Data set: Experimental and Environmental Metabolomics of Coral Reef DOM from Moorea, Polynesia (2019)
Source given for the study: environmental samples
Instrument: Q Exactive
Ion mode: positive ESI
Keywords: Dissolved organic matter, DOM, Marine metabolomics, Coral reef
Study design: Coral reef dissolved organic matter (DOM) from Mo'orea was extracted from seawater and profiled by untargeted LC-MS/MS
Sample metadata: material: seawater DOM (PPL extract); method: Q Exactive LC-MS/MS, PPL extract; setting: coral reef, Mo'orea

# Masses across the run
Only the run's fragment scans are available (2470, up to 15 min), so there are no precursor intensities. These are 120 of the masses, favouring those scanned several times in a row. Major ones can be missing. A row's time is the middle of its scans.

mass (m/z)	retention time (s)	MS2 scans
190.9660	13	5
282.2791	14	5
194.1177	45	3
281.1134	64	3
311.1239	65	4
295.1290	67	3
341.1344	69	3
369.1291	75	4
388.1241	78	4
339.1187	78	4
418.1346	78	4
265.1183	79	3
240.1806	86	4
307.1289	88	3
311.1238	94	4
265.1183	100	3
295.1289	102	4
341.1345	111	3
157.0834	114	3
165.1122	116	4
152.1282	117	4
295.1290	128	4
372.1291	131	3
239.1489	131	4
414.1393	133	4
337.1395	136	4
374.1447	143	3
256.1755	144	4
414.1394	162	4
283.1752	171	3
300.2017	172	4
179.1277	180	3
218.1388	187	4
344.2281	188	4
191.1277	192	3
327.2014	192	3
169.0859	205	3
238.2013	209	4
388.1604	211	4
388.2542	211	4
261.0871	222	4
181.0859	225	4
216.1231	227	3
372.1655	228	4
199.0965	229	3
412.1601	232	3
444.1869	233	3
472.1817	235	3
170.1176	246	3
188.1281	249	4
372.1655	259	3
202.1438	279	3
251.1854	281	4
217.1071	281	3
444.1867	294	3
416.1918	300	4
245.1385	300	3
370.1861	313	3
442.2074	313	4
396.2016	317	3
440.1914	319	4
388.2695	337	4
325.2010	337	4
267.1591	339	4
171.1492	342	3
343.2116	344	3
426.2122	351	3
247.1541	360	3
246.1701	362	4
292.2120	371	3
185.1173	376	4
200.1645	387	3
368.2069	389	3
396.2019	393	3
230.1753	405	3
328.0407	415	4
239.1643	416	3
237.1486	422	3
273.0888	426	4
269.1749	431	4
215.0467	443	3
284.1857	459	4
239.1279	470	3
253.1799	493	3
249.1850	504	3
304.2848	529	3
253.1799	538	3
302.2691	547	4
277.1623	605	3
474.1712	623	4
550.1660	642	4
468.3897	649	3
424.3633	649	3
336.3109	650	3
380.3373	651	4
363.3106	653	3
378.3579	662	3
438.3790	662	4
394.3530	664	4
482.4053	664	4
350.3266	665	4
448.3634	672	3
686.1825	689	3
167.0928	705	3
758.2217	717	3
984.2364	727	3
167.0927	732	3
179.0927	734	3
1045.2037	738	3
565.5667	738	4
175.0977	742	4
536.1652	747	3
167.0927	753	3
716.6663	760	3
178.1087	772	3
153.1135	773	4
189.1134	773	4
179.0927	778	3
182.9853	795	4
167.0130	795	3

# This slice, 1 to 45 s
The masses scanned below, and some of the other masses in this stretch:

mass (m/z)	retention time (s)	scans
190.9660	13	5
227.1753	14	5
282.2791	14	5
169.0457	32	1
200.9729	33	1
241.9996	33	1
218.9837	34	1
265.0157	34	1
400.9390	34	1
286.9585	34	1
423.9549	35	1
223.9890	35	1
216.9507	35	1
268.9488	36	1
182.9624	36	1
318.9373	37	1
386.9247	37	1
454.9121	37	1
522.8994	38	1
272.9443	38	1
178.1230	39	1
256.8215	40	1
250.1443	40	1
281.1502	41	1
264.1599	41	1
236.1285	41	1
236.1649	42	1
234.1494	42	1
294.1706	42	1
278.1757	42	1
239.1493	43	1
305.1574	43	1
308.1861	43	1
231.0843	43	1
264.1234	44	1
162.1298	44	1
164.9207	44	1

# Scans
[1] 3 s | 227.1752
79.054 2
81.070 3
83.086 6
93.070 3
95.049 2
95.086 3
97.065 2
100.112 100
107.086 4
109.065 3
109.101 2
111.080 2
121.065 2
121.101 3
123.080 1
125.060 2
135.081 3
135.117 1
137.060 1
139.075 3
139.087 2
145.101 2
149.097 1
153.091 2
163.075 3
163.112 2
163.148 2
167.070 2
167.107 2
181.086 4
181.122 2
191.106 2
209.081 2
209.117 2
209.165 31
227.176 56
Composition C12H23N2O2+; not identified further.
Fragment ions: m/z 227.176 C12H23N2O2+ precursor | m/z 209.165 C12H21N2O+ | m/z 107.086 C8H11+ | m/z 100.112 C6H14N+ | m/z 83.086 C6H11+

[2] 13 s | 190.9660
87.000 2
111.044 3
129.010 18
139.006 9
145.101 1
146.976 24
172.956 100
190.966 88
C7H5Cl2O2+; most likely C7H4Cl2O2 as [M+H]+. No structure assigned. Class: Benzene and substituted derivatives.
Fragment ions: m/z 190.966 C7H5Cl2O2+ precursor | m/z 172.956 C7H3Cl2O+ | m/z 146.976 C6H5Cl2+
Candidates for C7H4Cl2O2 [M+H]+, with the chance of each: 2,4-Dichlorobenzoic acid, O=C(O)c1ccc(Cl)cc1Cl: 0.30 | 2,6-dichlorobenzoic acid, O=C(O)c1c(Cl)cccc1Cl: 0.10 | 2,5-dichlorobenzoic acid, O=C(O)c1cc(Cl)ccc1Cl: 0.09 | 3,4-dichlorobenzoic acid, O=C(O)c1ccc(Cl)c(Cl)c1: 0.05 | 2,3-dichlorobenzoic acid, O=C(O)c1cccc(Cl)c1Cl: 0.05 | not listed: 0.41

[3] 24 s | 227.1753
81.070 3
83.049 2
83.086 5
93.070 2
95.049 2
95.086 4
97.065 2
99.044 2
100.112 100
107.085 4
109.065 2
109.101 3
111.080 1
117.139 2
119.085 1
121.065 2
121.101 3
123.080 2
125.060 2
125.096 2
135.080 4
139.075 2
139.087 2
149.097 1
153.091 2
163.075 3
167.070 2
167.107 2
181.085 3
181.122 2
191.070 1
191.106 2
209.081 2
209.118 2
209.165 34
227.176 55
Composition C12H23N2O2+; not identified further.
Fragment ions: m/z 227.176 C12H23N2O2+ precursor | m/z 209.165 C12H21N2O+ | m/z 135.080 C9H11O+ | m/z 100.112 C6H14N+ | m/z 83.086 C6H11+

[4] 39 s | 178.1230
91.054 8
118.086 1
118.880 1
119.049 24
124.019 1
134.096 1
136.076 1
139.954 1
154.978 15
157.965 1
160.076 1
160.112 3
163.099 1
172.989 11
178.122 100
Ion formula probably C11H16NO+.
Fragment ions: m/z 178.122 C11H16NO+ precursor | m/z 160.112 C11H14N+ | m/z 119.049 C8H7O+ | m/z 91.054 C7H7+

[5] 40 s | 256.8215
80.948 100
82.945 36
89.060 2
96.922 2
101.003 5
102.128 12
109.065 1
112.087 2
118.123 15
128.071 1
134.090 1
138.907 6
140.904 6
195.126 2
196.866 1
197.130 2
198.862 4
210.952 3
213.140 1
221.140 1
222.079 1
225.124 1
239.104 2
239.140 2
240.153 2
Reads as inorganic or metal-containing ion.

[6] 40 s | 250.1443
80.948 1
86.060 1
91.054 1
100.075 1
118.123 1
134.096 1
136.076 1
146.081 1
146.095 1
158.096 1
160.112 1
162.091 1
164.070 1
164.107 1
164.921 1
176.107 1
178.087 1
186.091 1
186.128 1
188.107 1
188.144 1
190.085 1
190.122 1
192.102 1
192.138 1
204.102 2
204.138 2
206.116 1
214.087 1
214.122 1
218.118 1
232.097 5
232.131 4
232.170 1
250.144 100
Composition C14H20NO3+; not identified further.
Fragment ions: m/z 250.144 C14H20NO3+ precursor | m/z 218.118 C13H16NO2+ | m/z 214.122 C14H16NO+ | m/z 204.138 C13H18NO+ | m/z 204.102 C12H14NO2+ | m/z 192.138 C12H18NO+ | m/z 192.102 C11H14NO2+ | m/z 190.122 C12H16NO+ | m/z 190.085 C11H12NO2+ | m/z 188.144 C13H18N+ | m/z 188.107 C12H14NO+ | m/z 186.128 C13H16N+ | m/z 186.091 C12H12NO+ | m/z 178.087 C10H12NO2+ | m/z 176.107 C11H14NO+ | m/z 164.107 C10H14NO+ | m/z 164.070 C9H10NO2+ | m/z 162.091 C10H12NO+ | m/z 160.112 C11H14N+ | m/z 158.096 C11H12N+ | m/z 146.081 C6H12NO3+ | m/z 136.076 C8H10NO+ | m/z 134.096 C9H12N+ | m/z 118.123 C6H16NO+ | m/z 100.075 C5H10NO+ | m/z 91.054 C7H7+ | m/z 86.060 C4H8NO+

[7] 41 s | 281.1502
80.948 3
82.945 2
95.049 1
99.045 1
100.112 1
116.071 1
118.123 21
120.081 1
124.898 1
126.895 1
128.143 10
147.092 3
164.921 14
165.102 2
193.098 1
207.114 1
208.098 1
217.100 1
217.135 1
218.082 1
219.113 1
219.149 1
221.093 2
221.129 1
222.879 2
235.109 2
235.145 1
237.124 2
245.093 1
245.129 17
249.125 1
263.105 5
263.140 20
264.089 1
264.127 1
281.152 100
Losses from the precursor: H2O to 263.140, 2 H2O to 245.129. Low-mass fragments fit 165.102 C9H13N2O+, 147.092 C9H11N2+, 128.143 C8H18N+, 120.081 C8H10N+, 118.123 C6H16NO+.

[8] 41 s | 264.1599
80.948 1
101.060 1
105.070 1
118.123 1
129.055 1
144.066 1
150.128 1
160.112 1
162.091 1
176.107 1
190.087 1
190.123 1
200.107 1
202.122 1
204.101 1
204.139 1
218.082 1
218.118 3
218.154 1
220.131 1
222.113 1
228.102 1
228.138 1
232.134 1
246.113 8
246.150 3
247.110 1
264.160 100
Composition C15H22NO3+; not identified further.
Fragment ions: m/z 264.160 C15H22NO3+ precursor | m/z 246.150 C15H20NO2+ | m/z 232.134 C14H18NO2+ | m/z 228.138 C15H18NO+ | m/z 222.113 C12H16NO3+ | m/z 218.154 C14H20NO+ | m/z 218.118 C13H16NO2+ | m/z 204.139 C13H18NO+ | m/z 204.101 C12H14NO2+ | m/z 202.122 C13H16NO+ | m/z 200.107 C13H14NO+ | m/z 190.123 C12H16NO+ | m/z 190.087 C11H12NO2+ | m/z 176.107 C11H14NO+ | m/z 162.091 C10H12NO+ | m/z 160.112 C11H14N+ | m/z 150.128 C10H16N+ | m/z 144.066 C6H10NO3+ | m/z 129.055 C6H9O3+ | m/z 118.123 C6H16NO+ | m/z 105.070 C8H9+ | m/z 101.060 C5H9O2+

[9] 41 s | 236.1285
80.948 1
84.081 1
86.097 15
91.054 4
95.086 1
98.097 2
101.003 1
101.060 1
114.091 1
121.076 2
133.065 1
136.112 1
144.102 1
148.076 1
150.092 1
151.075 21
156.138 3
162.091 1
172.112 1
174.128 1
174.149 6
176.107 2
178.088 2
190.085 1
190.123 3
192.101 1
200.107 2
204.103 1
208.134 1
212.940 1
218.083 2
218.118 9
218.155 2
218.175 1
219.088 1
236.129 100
Composition C13H18NO3+; not identified further.
Fragment ions: m/z 236.129 C13H18NO3+ precursor | m/z 218.118 C13H16NO2+ | m/z 200.107 C13H14NO+ | m/z 192.101 C11H14NO2+ | m/z 190.123 C12H16NO+ | m/z 176.107 C11H14NO+ | m/z 172.112 C12H14N+ | m/z 162.091 C10H12NO+ | m/z 151.075 C9H11O2+ | m/z 150.092 C9H12NO+ | m/z 144.102 C7H14NO2+ | m/z 133.065 C9H9O+ | m/z 101.060 C5H9O2+ | m/z 98.097 C6H12N+ | m/z 91.054 C7H7+ | m/z 86.097 C5H12N+

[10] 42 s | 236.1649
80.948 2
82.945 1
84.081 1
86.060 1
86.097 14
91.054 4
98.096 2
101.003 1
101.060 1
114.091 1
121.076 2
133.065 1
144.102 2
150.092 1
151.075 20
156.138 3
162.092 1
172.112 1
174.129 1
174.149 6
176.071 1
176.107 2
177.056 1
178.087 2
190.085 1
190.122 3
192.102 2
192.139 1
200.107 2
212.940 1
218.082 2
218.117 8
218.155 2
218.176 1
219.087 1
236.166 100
C14H22NO2+; most likely C14H21NO2 as [M+H]+. No structure assigned.
Fragment ions: m/z 236.166 C14H22NO2+ precursor | m/z 192.139 C12H18NO+ | m/z 192.102 C11H14NO2+ | m/z 190.122 C12H16NO+ | m/z 178.087 C10H12NO2+ | m/z 176.107 C11H14NO+ | m/z 174.129 C12H16N+ | m/z 172.112 C12H14N+ | m/z 162.092 C10H12NO+ | m/z 156.138 C9H18NO+ | m/z 151.075 C9H11O2+ | m/z 150.092 C9H12NO+ | m/z 144.102 C7H14NO2+ | m/z 133.065 C9H9O+ | m/z 114.091 C6H12NO+ | m/z 98.096 C6H12N+ | m/z 91.054 C7H7+ | m/z 86.097 C5H12N+ | m/z 86.060 C4H8NO+

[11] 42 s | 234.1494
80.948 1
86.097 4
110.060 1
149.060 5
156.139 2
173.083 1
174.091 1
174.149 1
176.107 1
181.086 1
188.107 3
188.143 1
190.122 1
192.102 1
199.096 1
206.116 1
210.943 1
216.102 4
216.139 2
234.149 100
Ion formula probably C14H20NO2+.
Fragment ions: m/z 234.149 C14H20NO2+ precursor | m/z 216.139 C14H18NO+ | m/z 192.102 C11H14NO2+ | m/z 190.122 C12H16NO+ | m/z 188.143 C13H18N+ | m/z 188.107 C12H14NO+ | m/z 176.107 C11H14NO+ | m/z 174.091 C11H12NO+ | m/z 173.083 C11H11NO+• | m/z 149.060 C9H9O2+ | m/z 110.060 C6H8NO+ | m/z 86.097 C5H12N+

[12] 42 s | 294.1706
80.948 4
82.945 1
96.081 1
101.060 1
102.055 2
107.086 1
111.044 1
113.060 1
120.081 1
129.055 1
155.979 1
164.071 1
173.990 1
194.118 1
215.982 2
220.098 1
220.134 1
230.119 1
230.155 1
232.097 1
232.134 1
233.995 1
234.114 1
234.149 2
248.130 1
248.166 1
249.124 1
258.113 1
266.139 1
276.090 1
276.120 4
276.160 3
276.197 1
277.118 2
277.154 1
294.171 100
Composition C16H24NO4+; not identified further. A better scan would help confirm this.

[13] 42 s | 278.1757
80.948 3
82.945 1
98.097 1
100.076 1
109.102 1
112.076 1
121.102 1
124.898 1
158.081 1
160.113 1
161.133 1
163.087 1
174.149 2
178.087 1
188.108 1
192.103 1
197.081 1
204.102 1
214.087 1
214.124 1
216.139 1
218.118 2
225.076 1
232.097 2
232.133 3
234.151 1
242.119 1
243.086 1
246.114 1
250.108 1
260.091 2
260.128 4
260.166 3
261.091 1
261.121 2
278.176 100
Ion formula probably C16H24NO3+. A better scan would help confirm this.

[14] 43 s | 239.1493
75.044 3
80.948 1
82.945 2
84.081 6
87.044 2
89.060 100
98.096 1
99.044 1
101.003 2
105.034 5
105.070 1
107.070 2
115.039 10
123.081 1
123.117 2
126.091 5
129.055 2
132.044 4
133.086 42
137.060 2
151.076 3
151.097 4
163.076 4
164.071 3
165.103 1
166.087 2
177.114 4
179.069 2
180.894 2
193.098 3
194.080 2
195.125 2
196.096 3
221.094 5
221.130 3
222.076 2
[M+H]+ of C10H22O6, probably pentaethylene glycol, OCCOCCOCCOCCOCCO. Class: Organooxygen compounds.
Fragment ions: m/z 133.086 C6H13O3+ (*CCOCCOCCO) | m/z 115.039 C5H7O3+ | m/z 105.034 C7H5O+ | m/z 89.060 C4H9O2+ (*CCOCCO)
Candidates for C10H22O6 [M+H]+, with the chance of each: pentaethylene glycol, OCCOCCOCCOCCOCCO: 0.83 | not listed: 0.17

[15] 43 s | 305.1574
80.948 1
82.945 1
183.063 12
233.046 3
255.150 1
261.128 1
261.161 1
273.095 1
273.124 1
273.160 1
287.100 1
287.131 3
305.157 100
Composition C12H26NaO7+; not identified further. A better scan would help confirm this.

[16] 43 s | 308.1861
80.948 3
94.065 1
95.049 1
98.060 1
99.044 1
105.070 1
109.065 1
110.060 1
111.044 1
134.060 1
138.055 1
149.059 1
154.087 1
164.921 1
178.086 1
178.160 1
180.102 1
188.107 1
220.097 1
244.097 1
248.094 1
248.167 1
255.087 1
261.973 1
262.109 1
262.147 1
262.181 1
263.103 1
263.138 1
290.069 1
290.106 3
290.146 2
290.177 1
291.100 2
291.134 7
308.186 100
Ion formula probably C17H26NO4+.

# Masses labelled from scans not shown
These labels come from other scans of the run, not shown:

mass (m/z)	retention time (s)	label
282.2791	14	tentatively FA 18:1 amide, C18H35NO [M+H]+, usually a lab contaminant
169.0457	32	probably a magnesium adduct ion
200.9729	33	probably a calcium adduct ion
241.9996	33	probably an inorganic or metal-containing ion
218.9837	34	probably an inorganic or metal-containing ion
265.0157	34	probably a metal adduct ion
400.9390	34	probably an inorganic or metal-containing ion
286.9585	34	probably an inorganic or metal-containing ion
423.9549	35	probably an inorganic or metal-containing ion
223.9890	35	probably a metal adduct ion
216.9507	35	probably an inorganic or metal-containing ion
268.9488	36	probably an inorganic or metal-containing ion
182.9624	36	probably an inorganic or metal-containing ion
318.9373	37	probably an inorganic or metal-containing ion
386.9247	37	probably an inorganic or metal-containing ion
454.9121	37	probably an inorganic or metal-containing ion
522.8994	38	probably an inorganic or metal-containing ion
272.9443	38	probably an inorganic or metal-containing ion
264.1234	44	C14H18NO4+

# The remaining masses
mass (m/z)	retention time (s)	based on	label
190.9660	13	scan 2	probably C7H4Cl2O2 [M+H]+
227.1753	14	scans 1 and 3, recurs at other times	C12H23N2O2+ (perhaps background, or a peak's tail)
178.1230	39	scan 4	tentatively C11H16NO+
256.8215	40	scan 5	probably an inorganic or metal-containing ion
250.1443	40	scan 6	C14H20NO3+
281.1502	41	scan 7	unknown
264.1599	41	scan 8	C15H22NO3+
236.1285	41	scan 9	C13H18NO3+
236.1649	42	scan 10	probably C14H21NO2 [M+H]+
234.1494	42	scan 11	tentatively C14H20NO2+
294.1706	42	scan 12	probably C16H24NO4+
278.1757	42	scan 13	tentatively C16H24NO3+
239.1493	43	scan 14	likely pentaethylene glycol, C10H22O6 [M+H]+, usually a lab contaminant
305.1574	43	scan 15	probably C12H26NaO7+
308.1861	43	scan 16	tentatively C17H26NO4+
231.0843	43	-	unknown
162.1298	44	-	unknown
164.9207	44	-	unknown